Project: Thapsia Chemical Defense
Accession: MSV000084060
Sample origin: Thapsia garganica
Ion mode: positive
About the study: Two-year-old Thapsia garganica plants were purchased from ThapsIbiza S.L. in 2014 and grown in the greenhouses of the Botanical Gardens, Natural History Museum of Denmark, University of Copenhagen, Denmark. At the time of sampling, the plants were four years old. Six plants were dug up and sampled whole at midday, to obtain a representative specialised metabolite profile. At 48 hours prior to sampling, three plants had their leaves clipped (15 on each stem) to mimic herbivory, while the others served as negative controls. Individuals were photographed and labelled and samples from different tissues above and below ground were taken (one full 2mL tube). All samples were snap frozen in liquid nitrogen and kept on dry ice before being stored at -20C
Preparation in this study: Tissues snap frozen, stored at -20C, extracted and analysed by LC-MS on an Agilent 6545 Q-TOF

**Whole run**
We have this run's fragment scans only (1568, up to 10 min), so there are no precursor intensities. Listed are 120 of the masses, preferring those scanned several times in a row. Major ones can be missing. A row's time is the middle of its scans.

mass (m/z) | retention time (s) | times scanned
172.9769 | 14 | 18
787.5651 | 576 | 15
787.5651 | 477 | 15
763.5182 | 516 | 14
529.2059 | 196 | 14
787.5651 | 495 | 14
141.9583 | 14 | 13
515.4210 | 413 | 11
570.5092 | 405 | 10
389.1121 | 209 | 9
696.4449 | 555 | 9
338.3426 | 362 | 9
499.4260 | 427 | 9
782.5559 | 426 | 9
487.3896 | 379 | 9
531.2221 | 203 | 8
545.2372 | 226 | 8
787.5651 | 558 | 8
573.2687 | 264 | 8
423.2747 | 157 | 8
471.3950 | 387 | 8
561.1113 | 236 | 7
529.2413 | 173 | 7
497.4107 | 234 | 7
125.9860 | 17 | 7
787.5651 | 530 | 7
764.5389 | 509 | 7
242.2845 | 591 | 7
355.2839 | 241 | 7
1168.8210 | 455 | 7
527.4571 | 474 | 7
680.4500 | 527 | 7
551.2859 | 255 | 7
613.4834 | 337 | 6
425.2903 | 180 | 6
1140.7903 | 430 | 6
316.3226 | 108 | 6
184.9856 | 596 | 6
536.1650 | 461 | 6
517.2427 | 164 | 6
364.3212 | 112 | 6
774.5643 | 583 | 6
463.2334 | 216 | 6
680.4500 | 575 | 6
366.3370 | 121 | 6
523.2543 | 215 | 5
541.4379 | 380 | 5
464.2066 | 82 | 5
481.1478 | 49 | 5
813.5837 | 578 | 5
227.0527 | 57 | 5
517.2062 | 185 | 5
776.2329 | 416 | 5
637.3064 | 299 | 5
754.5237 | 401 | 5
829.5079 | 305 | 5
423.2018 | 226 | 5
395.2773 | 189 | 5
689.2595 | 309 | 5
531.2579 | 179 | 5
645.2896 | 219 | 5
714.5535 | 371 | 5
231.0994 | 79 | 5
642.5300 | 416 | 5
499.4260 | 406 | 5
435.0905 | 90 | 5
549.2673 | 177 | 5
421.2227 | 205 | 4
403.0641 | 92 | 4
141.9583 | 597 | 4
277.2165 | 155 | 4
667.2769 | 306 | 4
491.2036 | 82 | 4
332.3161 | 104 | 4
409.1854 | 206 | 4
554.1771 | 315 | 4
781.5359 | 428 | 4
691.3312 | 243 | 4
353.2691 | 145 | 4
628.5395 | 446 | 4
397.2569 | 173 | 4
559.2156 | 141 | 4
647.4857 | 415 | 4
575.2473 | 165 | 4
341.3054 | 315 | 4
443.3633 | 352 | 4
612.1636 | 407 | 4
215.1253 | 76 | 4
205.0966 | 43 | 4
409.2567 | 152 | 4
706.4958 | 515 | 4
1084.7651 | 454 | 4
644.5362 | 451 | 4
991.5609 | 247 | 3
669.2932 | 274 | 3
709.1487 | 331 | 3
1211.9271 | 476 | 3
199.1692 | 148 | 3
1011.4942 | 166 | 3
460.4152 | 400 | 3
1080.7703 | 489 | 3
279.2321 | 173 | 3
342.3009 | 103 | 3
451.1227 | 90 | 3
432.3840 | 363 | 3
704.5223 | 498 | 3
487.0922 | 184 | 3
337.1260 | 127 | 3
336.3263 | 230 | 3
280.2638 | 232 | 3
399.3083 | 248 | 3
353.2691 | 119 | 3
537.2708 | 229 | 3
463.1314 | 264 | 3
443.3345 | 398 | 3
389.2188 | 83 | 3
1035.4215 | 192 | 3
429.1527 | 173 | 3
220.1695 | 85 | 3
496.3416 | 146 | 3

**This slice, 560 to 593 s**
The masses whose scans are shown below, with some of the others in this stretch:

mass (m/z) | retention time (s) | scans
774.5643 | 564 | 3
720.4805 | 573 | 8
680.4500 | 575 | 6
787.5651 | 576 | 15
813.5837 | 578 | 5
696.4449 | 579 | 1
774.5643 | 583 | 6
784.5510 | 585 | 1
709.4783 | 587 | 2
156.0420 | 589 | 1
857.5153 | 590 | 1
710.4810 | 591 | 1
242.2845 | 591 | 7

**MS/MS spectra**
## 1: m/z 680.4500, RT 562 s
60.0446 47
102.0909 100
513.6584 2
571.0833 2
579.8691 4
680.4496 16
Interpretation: A weak lead: PS 28:0, C34H66NO10P, [M+H]+. A better scan would help confirm this. Confidence 0.65.
Peak formulas, by exact mass: m/z 60.0446 C2H6NO+; m/z 102.0909 C5H12NO+; m/z 680.4496 C34H67NO10P+ (precursor)

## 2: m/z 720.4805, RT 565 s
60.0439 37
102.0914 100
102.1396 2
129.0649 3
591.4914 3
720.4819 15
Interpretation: Small ions: 102.0914 C5H12NO+, 60.0439 C2H6NO+. Candidate ion formulas, none certain: C39H66N3O9+ 0.29.

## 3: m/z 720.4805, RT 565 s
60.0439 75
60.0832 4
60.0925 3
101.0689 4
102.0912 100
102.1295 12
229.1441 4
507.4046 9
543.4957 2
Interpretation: Small ions: 102.0912 C5H12NO+, 60.0439 C2H6NO+.

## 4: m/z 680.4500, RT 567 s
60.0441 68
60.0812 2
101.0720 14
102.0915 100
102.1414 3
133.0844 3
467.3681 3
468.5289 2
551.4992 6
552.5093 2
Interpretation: A weak lead: PS 28:0, C34H66NO10P, [M+H]+. A better scan would help confirm this. Confidence 0.66.
Peak formulas, by exact mass: m/z 60.0441 C2H6NO+; m/z 102.0915 C5H12NO+

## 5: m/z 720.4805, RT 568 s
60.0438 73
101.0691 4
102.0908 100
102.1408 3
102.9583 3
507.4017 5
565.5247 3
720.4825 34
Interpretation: Small ions: 102.0908 C5H12NO+, 60.0438 C2H6NO+.

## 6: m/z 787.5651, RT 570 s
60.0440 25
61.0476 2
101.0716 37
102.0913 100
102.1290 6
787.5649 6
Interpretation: Small ions: 102.0913 C5H12NO+, 60.0440 C2H6NO+.

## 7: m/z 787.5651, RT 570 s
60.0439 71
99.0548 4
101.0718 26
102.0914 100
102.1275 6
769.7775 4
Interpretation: Small ions: 102.1275 C6H16N+, 102.0914 C5H12NO+, 60.0439 C2H6NO+.

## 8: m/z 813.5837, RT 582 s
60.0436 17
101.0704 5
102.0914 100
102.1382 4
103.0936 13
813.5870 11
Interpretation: Small ions: 102.0914 C5H12NO+, 101.0704 C4H9N2O+.

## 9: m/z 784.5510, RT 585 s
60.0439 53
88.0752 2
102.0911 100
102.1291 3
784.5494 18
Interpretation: Ion formula probably C43H79NO9P+.
Peak formulas, by exact mass: m/z 60.0439 C2H6NO+; m/z 102.0911 C5H12NO+; m/z 784.5494 C43H79NO9P+ (precursor)

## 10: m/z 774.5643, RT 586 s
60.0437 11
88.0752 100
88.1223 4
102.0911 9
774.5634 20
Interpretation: Likely the lipid PS 36:0 (C42H82NO10P, [M+H-H2O]+). A better scan would help confirm this. Confidence 0.75.
Peak formulas, by exact mass: m/z 60.0437 C2H6NO+; m/z 88.0752 C4H10NO+; m/z 102.0911 C5H12NO+; m/z 774.5634 C42H81NO9P+ (precursor)

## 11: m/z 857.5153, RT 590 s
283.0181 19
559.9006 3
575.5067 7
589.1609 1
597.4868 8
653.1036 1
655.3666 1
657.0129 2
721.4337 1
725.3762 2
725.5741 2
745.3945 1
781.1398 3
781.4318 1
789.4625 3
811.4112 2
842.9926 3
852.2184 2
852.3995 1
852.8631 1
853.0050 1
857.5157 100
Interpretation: Likely formula C43H79O13P ([M+Na]+, ion C43H79NaO13P+). Confidence 0.77.
Peak formulas, by exact mass: m/z 283.0181 C6H13NaO9P+; m/z 597.4868 C39H65O4+; m/z 857.5157 C43H79NaO13P+ (precursor)

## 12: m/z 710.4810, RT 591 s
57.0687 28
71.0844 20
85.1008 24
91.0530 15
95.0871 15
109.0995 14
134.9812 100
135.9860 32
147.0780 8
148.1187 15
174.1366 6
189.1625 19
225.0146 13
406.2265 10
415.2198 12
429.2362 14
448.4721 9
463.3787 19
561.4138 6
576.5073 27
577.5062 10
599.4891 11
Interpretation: Likely CCCCCC=CCC=CCCCCCCCC(=O)OC(COC(=O)CCCCCCCCCCCCCCC)COP(=O)(O)OC or a close isomer (C38H71O8P, [M+Na]+). The selected precursor is its M+1 isotope peak. Confidence 0.86.

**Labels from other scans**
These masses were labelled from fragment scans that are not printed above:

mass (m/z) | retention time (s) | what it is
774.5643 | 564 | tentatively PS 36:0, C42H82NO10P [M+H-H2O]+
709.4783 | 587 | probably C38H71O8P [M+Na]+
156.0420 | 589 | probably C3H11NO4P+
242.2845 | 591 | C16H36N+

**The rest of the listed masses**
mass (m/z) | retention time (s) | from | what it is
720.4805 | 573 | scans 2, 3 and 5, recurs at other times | unlabelled (perhaps background, or a peak's tail)
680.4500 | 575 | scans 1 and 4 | tentatively PS 28:0, C34H66NO10P [M+H]+
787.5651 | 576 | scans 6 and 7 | unlabelled
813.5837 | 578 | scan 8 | unlabelled
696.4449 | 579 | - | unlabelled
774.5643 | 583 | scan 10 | likely PS 36:0, C42H82NO10P [M+H-H2O]+
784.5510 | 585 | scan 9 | tentatively C43H79NO9P+
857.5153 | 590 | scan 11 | probably C43H79O13P [M+Na]+
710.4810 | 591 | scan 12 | perhaps an isotope peak of C38H71NaO8P+